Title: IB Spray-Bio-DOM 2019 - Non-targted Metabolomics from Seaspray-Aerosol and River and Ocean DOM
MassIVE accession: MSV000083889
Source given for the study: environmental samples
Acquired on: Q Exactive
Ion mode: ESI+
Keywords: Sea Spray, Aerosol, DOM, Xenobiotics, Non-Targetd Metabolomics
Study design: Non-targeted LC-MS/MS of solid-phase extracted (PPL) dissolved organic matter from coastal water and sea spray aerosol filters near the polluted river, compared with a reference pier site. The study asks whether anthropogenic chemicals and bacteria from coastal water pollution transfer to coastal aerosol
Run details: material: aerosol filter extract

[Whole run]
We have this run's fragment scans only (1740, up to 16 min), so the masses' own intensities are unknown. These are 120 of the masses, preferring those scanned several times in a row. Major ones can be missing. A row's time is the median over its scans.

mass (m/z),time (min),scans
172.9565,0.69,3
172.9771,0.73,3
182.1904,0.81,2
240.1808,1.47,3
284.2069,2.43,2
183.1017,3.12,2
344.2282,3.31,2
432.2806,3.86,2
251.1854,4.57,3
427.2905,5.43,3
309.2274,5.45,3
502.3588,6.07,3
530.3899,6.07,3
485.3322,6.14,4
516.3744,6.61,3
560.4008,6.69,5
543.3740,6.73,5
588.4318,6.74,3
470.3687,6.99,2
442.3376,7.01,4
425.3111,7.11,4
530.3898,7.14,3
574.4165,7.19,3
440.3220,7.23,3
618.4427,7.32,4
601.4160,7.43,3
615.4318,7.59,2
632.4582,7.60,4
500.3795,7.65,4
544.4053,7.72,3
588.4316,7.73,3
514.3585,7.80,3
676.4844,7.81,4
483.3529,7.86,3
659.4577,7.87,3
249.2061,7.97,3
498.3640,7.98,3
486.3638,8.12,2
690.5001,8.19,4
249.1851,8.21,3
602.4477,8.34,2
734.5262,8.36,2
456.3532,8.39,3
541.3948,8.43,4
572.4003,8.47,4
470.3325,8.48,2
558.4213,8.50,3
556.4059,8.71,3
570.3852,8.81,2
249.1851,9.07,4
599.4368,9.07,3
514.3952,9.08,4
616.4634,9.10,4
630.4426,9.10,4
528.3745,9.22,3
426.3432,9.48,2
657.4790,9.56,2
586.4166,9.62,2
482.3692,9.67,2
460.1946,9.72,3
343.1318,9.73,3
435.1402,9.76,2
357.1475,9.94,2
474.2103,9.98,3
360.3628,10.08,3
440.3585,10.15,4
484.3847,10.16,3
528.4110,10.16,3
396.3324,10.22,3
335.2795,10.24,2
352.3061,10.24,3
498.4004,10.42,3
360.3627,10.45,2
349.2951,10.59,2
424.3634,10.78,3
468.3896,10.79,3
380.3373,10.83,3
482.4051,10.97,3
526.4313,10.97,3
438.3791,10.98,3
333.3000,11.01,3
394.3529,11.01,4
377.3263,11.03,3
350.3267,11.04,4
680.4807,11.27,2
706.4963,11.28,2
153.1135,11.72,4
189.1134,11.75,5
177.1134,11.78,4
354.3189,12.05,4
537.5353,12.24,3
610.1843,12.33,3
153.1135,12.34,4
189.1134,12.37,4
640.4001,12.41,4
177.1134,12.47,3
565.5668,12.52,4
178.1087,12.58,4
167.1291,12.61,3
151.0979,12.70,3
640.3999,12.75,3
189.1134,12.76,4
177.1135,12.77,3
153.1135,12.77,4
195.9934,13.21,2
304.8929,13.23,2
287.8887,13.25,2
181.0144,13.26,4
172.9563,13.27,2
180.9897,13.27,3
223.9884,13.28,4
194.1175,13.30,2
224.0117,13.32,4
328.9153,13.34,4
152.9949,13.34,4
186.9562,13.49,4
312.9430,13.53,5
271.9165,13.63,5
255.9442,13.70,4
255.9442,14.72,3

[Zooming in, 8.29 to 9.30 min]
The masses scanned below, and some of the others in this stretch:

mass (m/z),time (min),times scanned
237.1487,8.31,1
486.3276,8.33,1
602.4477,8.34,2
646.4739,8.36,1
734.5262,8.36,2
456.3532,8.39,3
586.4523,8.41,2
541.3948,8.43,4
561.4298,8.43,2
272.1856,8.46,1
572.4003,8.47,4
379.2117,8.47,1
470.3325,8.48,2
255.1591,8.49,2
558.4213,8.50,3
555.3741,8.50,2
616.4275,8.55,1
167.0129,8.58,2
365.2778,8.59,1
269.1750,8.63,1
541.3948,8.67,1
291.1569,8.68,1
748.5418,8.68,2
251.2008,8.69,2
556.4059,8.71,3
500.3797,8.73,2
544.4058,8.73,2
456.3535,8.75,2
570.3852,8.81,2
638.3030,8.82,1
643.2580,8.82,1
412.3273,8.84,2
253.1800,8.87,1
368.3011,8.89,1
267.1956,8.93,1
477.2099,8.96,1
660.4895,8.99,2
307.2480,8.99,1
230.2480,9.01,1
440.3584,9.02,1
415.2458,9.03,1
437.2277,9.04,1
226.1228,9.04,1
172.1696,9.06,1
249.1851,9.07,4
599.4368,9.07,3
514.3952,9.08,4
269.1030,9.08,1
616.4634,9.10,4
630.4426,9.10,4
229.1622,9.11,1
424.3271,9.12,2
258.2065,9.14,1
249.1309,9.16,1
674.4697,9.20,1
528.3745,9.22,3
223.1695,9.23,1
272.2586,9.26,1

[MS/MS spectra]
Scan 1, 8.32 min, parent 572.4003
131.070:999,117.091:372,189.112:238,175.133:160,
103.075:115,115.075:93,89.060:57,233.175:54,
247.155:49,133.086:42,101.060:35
Ion C27H58NO11+, likely [M+NH4]+ of C27H54O11; structure open. Estimated probability 0.97.
Assigned peaks:
  89.060: C4H9O2+
  103.075: C5H11O2+
  115.075: C6H11O2+
  117.091: C6H13O2+
  131.070: C6H11O3+
  133.086: C6H13O3+
  175.133: C9H19O3+
  189.112: C9H17O4+
  233.175: C12H25O4+
  247.155: C12H23O5+
Ranked candidates for C27H54O11 [M+NH4]+:
  CC(O)COC(C)COC(C)COC(C)COC(C)COC(C)COC(C)COC(C)COC(C)C(=O)O (in silico): 21%
  CC(O)COC(C)COC(C)COC(C)C(=O)OC(C)COC(C)COC(C)COC(C)COC(C)CO: 6%
  CC(O)COC(C)COC(C)COC(C)COC(C)COC(C)COC(C)COC(C)COCCC(=O)O: 4%
  something else: 69%

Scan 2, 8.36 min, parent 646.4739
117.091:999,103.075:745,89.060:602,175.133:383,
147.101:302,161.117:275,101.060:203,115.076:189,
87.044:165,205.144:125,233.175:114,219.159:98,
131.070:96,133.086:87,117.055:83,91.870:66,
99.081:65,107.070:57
Ion C31H68NO12+, likely [M+NH4]+ of C31H64O12; structure open. Estimated probability 0.82.
Assigned peaks:
  87.044: C4H7O2+
  89.060: C4H9O2+
  99.081: C6H11O+
  101.060: C5H9O2+
  103.075: C5H11O2+
  107.070: C4H11O3+
  115.076: C6H11O2+
  117.055: C5H9O3+
  117.091: C6H13O2+
  131.070: C6H11O3+
  133.086: C6H13O3+
  147.101: C7H15O3+
  161.117: C8H17O3+
  175.133: C9H19O3+
  205.144: C10H21O4+
  219.159: C11H23O4+
  233.175: C12H25O4+

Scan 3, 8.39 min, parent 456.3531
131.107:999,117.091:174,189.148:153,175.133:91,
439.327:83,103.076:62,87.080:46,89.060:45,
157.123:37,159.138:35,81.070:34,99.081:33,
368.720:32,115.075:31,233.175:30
Ion C22H50NO8+, likely [M+NH4]+ of C22H46O8; structure open. Estimated probability 0.98. Likely class: Organooxygen compounds.
Assigned peaks:
  87.080: C5H11O+
  89.060: C4H9O2+
  103.076: C5H11O2+
  117.091: C6H13O2+
  131.107: C7H15O2+
  175.133: C9H19O3+
  189.148: C10H21O3+
  439.327: C22H47O8+
Ranked candidates for C22H46O8 [M+NH4]+:
  COCC(C)OCC(C)OCC(C)OCC(C)OCC(C)OCC(C)OCC(C)O: 23%
  COC(C)COC(C)COC(C)COC(C)COC(C)COC(C)COC(C)CO: 6%
  CC(O)CCOC(C)COC(C)COC(C)COC(C)COC(C)COC(C)CO: 3%
  something else: 68%

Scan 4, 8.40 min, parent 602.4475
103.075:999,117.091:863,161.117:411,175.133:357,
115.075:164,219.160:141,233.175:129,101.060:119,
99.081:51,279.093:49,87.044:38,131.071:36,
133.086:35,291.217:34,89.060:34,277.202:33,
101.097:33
Ion C29H64NO11+, likely [M+NH4]+ of C29H60O11; structure open. Estimated probability 0.98.
Assigned peaks:
  99.081: C6H11O+
  101.060: C5H9O2+
  103.075: C5H11O2+
  115.075: C6H11O2+
  117.091: C6H13O2+
  161.117: C8H17O3+
  175.133: C9H19O3+
  219.160: C11H23O4+
  233.175: C12H25O4+

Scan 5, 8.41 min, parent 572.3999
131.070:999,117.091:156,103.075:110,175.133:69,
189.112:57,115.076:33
Ion C27H58NO11+, likely [M+NH4]+ of C27H54O11; structure open. Estimated probability 0.99.
Assigned peaks:
  103.075: C5H11O2+
  117.091: C6H13O2+
  131.070: C6H11O3+
  175.133: C9H19O3+
  189.112: C9H17O4+
Ranked candidates for C27H54O11 [M+NH4]+:
  CC(O)COC(C)COC(C)COC(C)COC(C)COC(C)COC(C)COC(C)COC(C)C(=O)O (in silico): 21%
  CC(O)COC(C)COC(C)COC(C)C(=O)OC(C)COC(C)COC(C)COC(C)COC(C)CO: 6%
  CC(O)COC(C)COC(C)COC(C)COC(C)COC(C)COC(C)COC(C)COCCC(=O)O: 4%
  something else: 69%

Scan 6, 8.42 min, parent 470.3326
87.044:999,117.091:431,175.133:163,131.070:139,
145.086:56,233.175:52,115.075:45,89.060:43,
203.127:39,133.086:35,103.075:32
Ion C22H48NO9+, likely [M+NH4]+ of C22H44O9; structure open. Estimated probability 0.95.
Assigned peaks:
  87.044: C4H7O2+
  89.060: C4H9O2+
  115.075: C6H11O2+
  117.091: C6H13O2+
  131.070: C6H11O3+
  145.086: C7H13O3+
  175.133: C9H19O3+
  233.175: C12H25O4+

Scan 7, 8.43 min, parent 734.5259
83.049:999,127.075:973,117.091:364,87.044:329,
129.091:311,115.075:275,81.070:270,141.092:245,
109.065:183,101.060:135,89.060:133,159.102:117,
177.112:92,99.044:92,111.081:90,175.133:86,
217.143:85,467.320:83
Ion C35H76NO14+, likely [M+NH4]+ of C35H72O14; structure open. This scan alone may not settle the call. Estimated probability 0.83.
Assigned peaks:
  81.070: C6H9+
  83.049: C5H7O+
  87.044: C4H7O2+
  89.060: C4H9O2+
  99.044: C5H7O2+
  101.060: C5H9O2+
  109.065: C7H9O+
  111.081: C7H11O+
  115.075: C6H11O2+
  117.091: C6H13O2+
  127.075: C7H11O2+
  129.091: C7H13O2+
  141.092: C8H13O2+
  159.102: C8H15O3+
  175.133: C9H19O3+
  177.112: C8H17O4+
  217.143: C11H21O4+
Ranked candidates for C35H72O14 [M+NH4]+:
  CCCCCCCCCOCCOCCOCCOCCOCCOCCOCCOCCOCCOCCOCCOCCOCCO: 39%
  something else: 61%

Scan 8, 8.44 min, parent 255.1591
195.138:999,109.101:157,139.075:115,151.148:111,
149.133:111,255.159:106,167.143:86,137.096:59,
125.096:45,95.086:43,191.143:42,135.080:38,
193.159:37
Ion formula C14H23O4+; adduct and structure open. Estimated probability 0.99.
Assigned peaks:
  95.086: C7H11+
  109.101: C8H13+
  125.096: C8H13O+
  137.096: C9H13O+
  139.075: C8H11O2+
  149.133: C11H17+
  151.148: C11H19+
  167.143: C11H19O+
  191.143: C13H19O+
  195.138: C12H19O2+
  255.159: C14H23O4+ (precursor)

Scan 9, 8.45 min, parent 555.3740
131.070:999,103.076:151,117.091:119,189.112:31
Elutes with scan 1, and together they fit one molecule, C27H54O11, as [M+NH4]+ there and [M+H]+ here. The ion is then C27H55O11+.
Assigned peaks:
  103.076: C5H11O2+
  117.091: C6H13O2+
  131.070: C6H11O3+

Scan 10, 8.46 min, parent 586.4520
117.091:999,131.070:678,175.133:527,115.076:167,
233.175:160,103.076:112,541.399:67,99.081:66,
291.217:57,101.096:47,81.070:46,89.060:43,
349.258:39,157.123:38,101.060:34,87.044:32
Ion C29H64NO10+, likely [M+NH4]+ of C29H60O10; structure open. Estimated probability 0.86.
Assigned peaks:
  81.070: C6H9+
  89.060: C4H9O2+
  99.081: C6H11O+
  101.096: C6H13O+
  103.076: C5H11O2+
  115.076: C6H11O2+
  117.091: C6H13O2+
  131.070: C6H11O3+
  175.133: C9H19O3+
  233.175: C12H25O4+
  291.217: C15H31O5+
Ranked candidates for C29H60O10 [M+NH4]+:
  CCOCC(C)OCC(C)OCC(C)OCC(C)OCC(C)OCC(C)OCC(C)OCC(C)OCC(C)O: 35%
  CCOC(C)COC(C)COC(C)COC(C)COC(C)COC(C)COC(C)COC(C)COC(C)CO: 27%
  something else: 38%

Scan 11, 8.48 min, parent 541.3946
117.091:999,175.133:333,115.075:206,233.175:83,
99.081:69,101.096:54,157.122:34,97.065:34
Tentatively PPG (9), CC(O)COC(C)COC(C)COC(C)COC(C)COC(C)COC(C)COC(C)COC(C)CO (C27H56O10, [M+H]+). Estimated probability 0.67.
Assigned peaks:
  99.081: C6H11O+
  101.096: C6H13O+
  115.075: C6H11O2+
  117.091: C6H13O2+
  175.133: C9H19O3+
  233.175: C12H25O4+
Ranked candidates for C27H56O10 [M+H]+:
  PPG (9), CC(O)COC(C)COC(C)COC(C)COC(C)COC(C)COC(C)COC(C)COC(C)CO: 67%
  something else: 33%

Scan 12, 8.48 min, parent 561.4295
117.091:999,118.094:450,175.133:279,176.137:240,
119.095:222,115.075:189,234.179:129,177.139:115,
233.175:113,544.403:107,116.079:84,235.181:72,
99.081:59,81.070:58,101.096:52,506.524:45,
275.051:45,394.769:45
Precursor loses NH3 to 544.403. Small ions: 117.091 C6H13O2+, 115.075 C6H11O2+, 101.096 C6H13O+, 99.081 C6H11O+, 81.070 C6H9+. Formula: undetermined. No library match.

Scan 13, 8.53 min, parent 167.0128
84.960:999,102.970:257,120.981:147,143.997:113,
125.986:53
Likely inorganic or metal-containing ion. Estimated probability 0.80.

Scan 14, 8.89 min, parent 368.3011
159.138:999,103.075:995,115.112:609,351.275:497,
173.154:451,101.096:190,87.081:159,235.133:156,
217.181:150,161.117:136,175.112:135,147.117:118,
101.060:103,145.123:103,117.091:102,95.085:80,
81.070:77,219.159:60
Ion C18H42NO6+, likely [M+NH4]+ of C18H38O6; structure open. Estimated probability 0.91.
Assigned peaks:
  81.070: C6H9+
  87.081: C5H11O+
  95.085: C7H11+
  101.060: C5H9O2+
  101.096: C6H13O+
  103.075: C5H11O2+
  115.112: C7H15O+
  117.091: C6H13O2+
  145.123: C8H17O2+
  147.117: C11H15+
  159.138: C9H19O2+
  161.117: C8H17O3+
  173.154: C10H21O2+
  175.112: C12H15O+
  351.275: C18H39O6+

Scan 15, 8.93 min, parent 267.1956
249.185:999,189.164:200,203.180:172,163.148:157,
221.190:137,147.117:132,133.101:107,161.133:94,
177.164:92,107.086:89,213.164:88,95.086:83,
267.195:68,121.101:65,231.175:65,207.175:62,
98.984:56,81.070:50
Ion C16H27O3+, likely [M+H]+ of C16H26O3; structure open. Estimated probability 0.96.
Assigned peaks:
  81.070: C6H9+
  95.086: C7H11+
  107.086: C8H11+
  121.101: C9H13+
  133.101: C10H13+
  147.117: C11H15+
  161.133: C12H17+
  163.148: C12H19+
  177.164: C13H21+
  189.164: C14H21+
  203.180: C15H23+
  207.175: C14H23O+
  213.164: C16H21+
  221.190: C15H25O+
  231.175: C16H23O+
  249.185: C16H25O2+
  267.195: C16H27O3+ (precursor)

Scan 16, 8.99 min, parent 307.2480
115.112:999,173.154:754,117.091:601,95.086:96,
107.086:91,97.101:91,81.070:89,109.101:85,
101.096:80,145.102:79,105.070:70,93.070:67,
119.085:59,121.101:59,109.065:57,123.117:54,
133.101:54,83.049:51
Ion C16H35O5+, likely [M+H]+ of C16H34O5; structure open. Estimated probability 0.99. Likely class: Organooxygen compounds.
Assigned peaks:
  81.070: C6H9+
  83.049: C5H7O+
  93.070: C7H9+
  95.086: C7H11+
  97.101: C7H13+
  101.096: C6H13O+
  105.070: C8H9+
  107.086: C8H11+
  109.065: C7H9O+
  109.101: C8H13+
  115.112: C7H15O+
  117.091: C6H13O2+
  119.085: C9H11+
  121.101: C9H13+
  123.117: C9H15+
  133.101: C10H13+
  145.102: C11H13+
  173.154: C10H21O2+

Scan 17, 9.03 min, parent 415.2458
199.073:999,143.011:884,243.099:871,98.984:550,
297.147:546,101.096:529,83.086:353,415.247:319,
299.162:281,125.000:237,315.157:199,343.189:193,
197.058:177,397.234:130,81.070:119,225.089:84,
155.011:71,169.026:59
C18H39O8P, [M+H]+: CCCCOCCOP(=O)(OCCOCCCC)OCCOCCC(C)O or an isomer (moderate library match).
Assigned peaks:
  81.070: C6H9+
  83.086: C6H11+
  98.984: H4O4P+
  101.096: C6H13O+
  125.000: C2H6O4P+
  143.011: C2H8O5P+
  155.011: C3H8O5P+
  169.026: C4H10O5P+
  197.058: C6H14O5P+
  199.073: C6H16O5P+
  225.089: C8H18O5P+
  243.099: C8H20O6P+
  297.147: C12H26O6P+
  299.162: C12H28O6P+
  315.157: C12H28O7P+
  343.189: C14H32O7P+
  415.247: C18H40O8P+ (precursor)

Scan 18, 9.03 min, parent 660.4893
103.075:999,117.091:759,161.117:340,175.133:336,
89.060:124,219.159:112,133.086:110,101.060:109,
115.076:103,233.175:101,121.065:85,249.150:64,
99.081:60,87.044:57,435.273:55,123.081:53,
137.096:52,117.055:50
Ion C32H70NO12+, likely [M+NH4]+ of C32H66O12; structure open. Estimated probability 0.98.
Assigned peaks:
  87.044: C4H7O2+
  89.060: C4H9O2+
  99.081: C6H11O+
  101.060: C5H9O2+
  103.075: C5H11O2+
  115.076: C6H11O2+
  117.055: C5H9O3+
  117.091: C6H13O2+
  121.065: C8H9O+
  123.081: C8H11O+
  133.086: C6H13O3+
  137.096: C9H13O+
  161.117: C8H17O3+
  175.133: C9H19O3+
  219.159: C11H23O4+
  233.175: C12H25O4+
  249.150: C15H21O3+

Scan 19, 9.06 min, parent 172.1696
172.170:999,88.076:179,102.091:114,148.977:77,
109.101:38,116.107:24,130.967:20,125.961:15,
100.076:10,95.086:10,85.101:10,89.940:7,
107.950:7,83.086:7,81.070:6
Ion C10H22NO+, likely [M+H]+ of C10H21NO; structure open. Estimated probability 0.99.
Assigned peaks:
  85.101: C6H13+
  88.076: C4H10NO+
  95.086: C7H11+
  100.076: C5H10NO+
  102.091: C5H12NO+
  109.101: C8H13+
  116.107: C6H14NO+
  172.170: C10H22NO+ (precursor)
Ranked candidates for C10H21NO [M+H]+:
  Decanamide, CCCCCCCCCC(N)=O: 12%
  N,N-Dimethyloctanamide, CCCCCCCC(=O)N(C)C: 7%
  something else: 81%

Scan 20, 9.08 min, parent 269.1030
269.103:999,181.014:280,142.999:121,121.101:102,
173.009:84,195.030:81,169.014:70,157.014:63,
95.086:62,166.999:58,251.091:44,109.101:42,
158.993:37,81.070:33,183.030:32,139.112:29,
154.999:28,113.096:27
Precursor loses H2O to 251.091. Small ions: 139.112 C9H15O+, 121.101 C9H13+, 113.096 C7H13O+, 109.101 C8H13+, 95.086 C7H11+, 81.070 C6H9+. Ranked ion formulas (unconfirmed): C14H21OS2+ 0.41. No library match.

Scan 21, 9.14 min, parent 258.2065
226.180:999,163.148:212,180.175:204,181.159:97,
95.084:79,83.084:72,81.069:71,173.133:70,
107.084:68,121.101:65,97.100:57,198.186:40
Ion C14H28NO3+, likely [M+H]+ of C14H27NO3; structure open. Estimated probability 0.99.
Assigned peaks:
  121.101: C9H13+
  163.148: C12H19+
  173.133: C13H17+
  180.175: C12H22N+
  181.159: C12H21O+
  198.186: C12H24NO+
  226.180: C13H24NO2+
Ranked candidates for C14H27NO3 [M+H]+:
  COC(=O)CCCCCCCCCCCC(N)=O (in silico): 9%
  14-amino-14-oxotetradecanoic acid, NC(=O)CCCCCCCCCCCCC(=O)O (in silico): 3%
  something else: 88%

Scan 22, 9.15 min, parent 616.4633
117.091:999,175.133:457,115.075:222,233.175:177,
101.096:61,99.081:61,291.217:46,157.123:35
PPG (10), CC(O)COC(C)COC(C)COC(C)COC(C)COC(C)COC(C)COC(C)COC(C)COC(C)CO or a close isomer (C30H62O11, [M+NH4]+). Estimated probability 0.95.
Assigned peaks:
  99.081: C6H11O+
  101.096: C6H13O+
  115.075: C6H11O2+
  117.091: C6H13O2+
  175.133: C9H19O3+
  233.175: C12H25O4+
  291.217: C15H31O5+
Ranked candidates for C30H62O11 [M+NH4]+:
  PPG (10), CC(O)COC(C)COC(C)COC(C)COC(C)COC(C)COC(C)COC(C)COC(C)COC(C)CO: 48%
  CC(O)COC(C)COC(C)COC(C)COC(C)COCC(C)OCC(C)OCC(C)OCC(C)OCC(C)O: 10%
  something else: 42%

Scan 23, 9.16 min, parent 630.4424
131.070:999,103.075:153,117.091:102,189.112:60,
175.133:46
Ion C30H64NO12+, likely [M+NH4]+ of C30H60O12; structure open. Estimated probability 0.96.
Assigned peaks:
  103.075: C5H11O2+
  117.091: C6H13O2+
  131.070: C6H11O3+
  175.133: C9H19O3+
  189.112: C9H17O4+
Ranked candidates for C30H60O12 [M+NH4]+:
  CC(O)COC(C)COC(C)COC(C)COC(C)COC(C)COC(C)COC(C)COC(C)COC(C)C(=O)O (in silico): 9%
  CC(O)COC(C)COC(C)COC(C)COC(C)COC(C)COC(C)COC(C)COC(C)COCCC(=O)O: 6%
  something else: 85%

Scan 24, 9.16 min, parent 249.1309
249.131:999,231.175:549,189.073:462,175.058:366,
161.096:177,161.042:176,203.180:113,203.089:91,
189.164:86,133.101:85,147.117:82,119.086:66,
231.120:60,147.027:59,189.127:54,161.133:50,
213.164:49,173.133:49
Ion formula C15H21OS+; adduct and structure open. Estimated probability 0.91.
Assigned peaks:
  119.086: C9H11+
  133.101: C10H13+
  147.027: C9H7S+
  147.117: C11H15+
  161.042: C10H9S+
  161.096: C11H13O+
  161.133: C12H17+
  173.133: C13H17+
  175.058: C11H11S+
  189.073: C12H13S+
  189.127: C13H17O+
  189.164: C14H21+
  203.089: C13H15S+
  231.120: C15H19S+
  249.131: C15H21OS+ (precursor)

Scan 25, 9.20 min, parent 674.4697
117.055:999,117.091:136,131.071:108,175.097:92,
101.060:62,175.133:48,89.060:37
Best ion formula, uncertain: C32H68NO13+. Estimated probability 0.51.
Assigned peaks:
  101.060: C5H9O2+
  117.055: C5H9O3+
  117.091: C6H13O2+
  131.071: C6H11O3+
  175.097: C8H15O4+
  175.133: C9H19O3+

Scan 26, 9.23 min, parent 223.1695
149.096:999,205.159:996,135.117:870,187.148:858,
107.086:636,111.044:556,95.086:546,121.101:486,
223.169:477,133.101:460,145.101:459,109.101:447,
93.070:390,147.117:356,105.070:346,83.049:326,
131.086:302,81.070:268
Ion formula C14H23O2+; adduct and structure open. Estimated probability 1.00.
Assigned peaks:
  81.070: C6H9+
  83.049: C5H7O+
  93.070: C7H9+
  95.086: C7H11+
  105.070: C8H9+
  107.086: C8H11+
  109.101: C8H13+
  111.044: C6H7O2+
  121.101: C9H13+
  133.101: C10H13+
  135.117: C10H15+
  145.101: C11H13+
  147.117: C11H15+
  149.096: C10H13O+
  187.148: C14H19+
  205.159: C14H21O+
  223.169: C14H23O2+ (precursor)

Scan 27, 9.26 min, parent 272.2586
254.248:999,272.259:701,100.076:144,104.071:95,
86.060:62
Ion C16H34NO2+, likely [M+H]+ of C16H33NO2; structure open. Estimated probability 0.79.
Assigned peaks:
  86.060: C4H8NO+
  100.076: C5H10NO+
  104.071: C4H10NO2+
  254.248: C16H32NO+
  272.259: C16H34NO2+ (precursor)
Ranked candidates for C16H33NO2 [M+H]+:
  CCCCCCCCCCCCN1CCOC(O)C1 (in silico): 11%
  something else: 89%

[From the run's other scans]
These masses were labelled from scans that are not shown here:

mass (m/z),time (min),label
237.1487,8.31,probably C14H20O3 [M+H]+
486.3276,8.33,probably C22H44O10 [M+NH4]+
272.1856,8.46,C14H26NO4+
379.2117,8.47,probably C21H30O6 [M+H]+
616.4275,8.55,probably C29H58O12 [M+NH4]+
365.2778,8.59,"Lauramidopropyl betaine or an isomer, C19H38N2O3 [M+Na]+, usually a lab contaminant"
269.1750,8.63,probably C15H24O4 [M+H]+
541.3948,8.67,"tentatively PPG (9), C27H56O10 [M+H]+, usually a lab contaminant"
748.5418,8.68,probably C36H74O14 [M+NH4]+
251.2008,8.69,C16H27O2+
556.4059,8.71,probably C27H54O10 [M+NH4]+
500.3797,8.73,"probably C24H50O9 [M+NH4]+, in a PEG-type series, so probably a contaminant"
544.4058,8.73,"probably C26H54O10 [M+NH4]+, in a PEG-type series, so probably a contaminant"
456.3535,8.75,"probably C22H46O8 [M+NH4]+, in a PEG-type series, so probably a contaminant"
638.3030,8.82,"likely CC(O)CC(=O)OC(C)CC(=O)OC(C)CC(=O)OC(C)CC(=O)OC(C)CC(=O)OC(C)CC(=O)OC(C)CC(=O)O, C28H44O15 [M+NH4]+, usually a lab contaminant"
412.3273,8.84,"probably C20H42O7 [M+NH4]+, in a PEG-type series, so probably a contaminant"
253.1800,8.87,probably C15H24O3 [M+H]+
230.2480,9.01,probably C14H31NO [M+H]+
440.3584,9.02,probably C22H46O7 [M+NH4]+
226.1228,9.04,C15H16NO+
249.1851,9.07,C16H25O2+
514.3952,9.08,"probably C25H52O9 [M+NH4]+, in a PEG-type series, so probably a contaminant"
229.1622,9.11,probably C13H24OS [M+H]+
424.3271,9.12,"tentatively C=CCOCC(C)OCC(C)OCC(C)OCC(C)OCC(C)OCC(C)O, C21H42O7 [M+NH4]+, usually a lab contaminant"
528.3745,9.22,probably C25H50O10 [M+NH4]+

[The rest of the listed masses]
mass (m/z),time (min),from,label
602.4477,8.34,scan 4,probably C29H60O11 [M+NH4]+
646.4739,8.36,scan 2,probably C31H64O12 [M+NH4]+
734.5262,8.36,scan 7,probably C35H72O14 [M+NH4]+
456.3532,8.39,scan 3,"probably C22H46O8 [M+NH4]+, in a PEG-type series, so probably a contaminant"
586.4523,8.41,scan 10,probably C29H60O10 [M+NH4]+
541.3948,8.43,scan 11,"tentatively PPG (9), C27H56O10 [M+H]+, usually a lab contaminant"
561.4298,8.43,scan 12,not assigned
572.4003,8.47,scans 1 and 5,probably C27H54O11 [M+NH4]+
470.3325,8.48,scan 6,probably C22H44O9 [M+NH4]+
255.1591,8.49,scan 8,C14H23O4+
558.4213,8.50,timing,"probably [M+NH4]+ of the molecule that gives 541.3948 (tentatively PPG (9)), usually a lab contaminant"
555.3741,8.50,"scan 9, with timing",probably [M+H]+ of the molecule that gives 572.4003 (C27H54O11)
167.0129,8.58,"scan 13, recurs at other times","probably an inorganic or metal-containing ion (perhaps background, or a peak's tail)"
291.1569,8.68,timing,probably [M+Na]+ of the molecule that gives 269.1750 (C15H24O4)
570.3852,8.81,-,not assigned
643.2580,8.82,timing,"probably [M+Na]+ of the molecule that gives 638.3030 (C28H44O15), usually a lab contaminant"
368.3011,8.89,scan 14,"probably C18H38O6 [M+NH4]+, in a PEG-type series, so probably a contaminant"
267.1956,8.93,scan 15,probably C16H26O3 [M+H]+
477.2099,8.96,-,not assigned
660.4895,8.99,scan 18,probably C32H66O12 [M+NH4]+
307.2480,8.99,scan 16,probably C16H34O5 [M+H]+
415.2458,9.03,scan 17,"tentatively CCCCOCCOP(=O)(OCCOCCCC)OCCOCCC(C)O or an isomer, C18H39O8P [M+H]+, usually a lab contaminant"
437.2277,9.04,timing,"probably [M+Na]+ of the molecule that gives 415.2458 (tentatively CCCCOCCOP(=O)(OCCOCCCC)OCCOCCC(C)O or an isomer), usually a lab contaminant"
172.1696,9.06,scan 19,probably C10H21NO [M+H]+
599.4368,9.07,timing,"probably [M+H]+ of the molecule that gives 616.4634 (PPG (10) or an isomer), usually a lab contaminant"
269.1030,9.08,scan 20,not assigned
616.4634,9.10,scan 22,"PPG (10) or an isomer, C30H62O11 [M+NH4]+, usually a lab contaminant"
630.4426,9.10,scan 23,probably C30H60O12 [M+NH4]+
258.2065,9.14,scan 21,probably C14H27NO3 [M+H]+
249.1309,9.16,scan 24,C15H21OS+
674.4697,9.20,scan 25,tentatively C32H68NO13+
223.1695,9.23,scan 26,C14H23O2+
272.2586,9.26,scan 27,probably C16H33NO2 [M+H]+

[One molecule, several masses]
- At 8.43 min, 2 masses probably come from one molecule, tentatively PPG (9) (C27H56O10), usually a lab contaminant: 541.3948 [M+H]+ and 558.4213 [M+NH4]+.
- At 8.47 min, 2 masses probably come from one molecule, C27H54O11: 572.4003 [M+NH4]+ and 555.3741 [M+H]+.
- At 8.63 min, 2 masses probably come from one molecule, C15H24O4: 269.1750 [M+H]+ and 291.1569 [M+Na]+.
- At 8.82 min, 2 masses probably come from one molecule, likely CC(O)CC(=O)OC(C)CC(=O)OC(C)CC(=O)OC(C)CC(=O)OC(C)CC(=O)OC(C)CC(=O)OC(C)CC(=O)O (C28H44O15), usually a lab contaminant: 638.3030 [M+NH4]+ and 643.2580 [M+Na]+.
- At 9.03 min, 2 masses probably come from one molecule, tentatively CCCCOCCOP(=O)(OCCOCCCC)OCCOCCC(C)O or an isomer (C18H39O8P), usually a lab contaminant: 415.2458 [M+H]+ and 437.2277 [M+Na]+.
- At 9.10 min, 2 masses probably come from one molecule, PPG (10) or an isomer (C30H62O11), usually a lab contaminant: 616.4634 [M+NH4]+ and 599.4368 [M+H]+.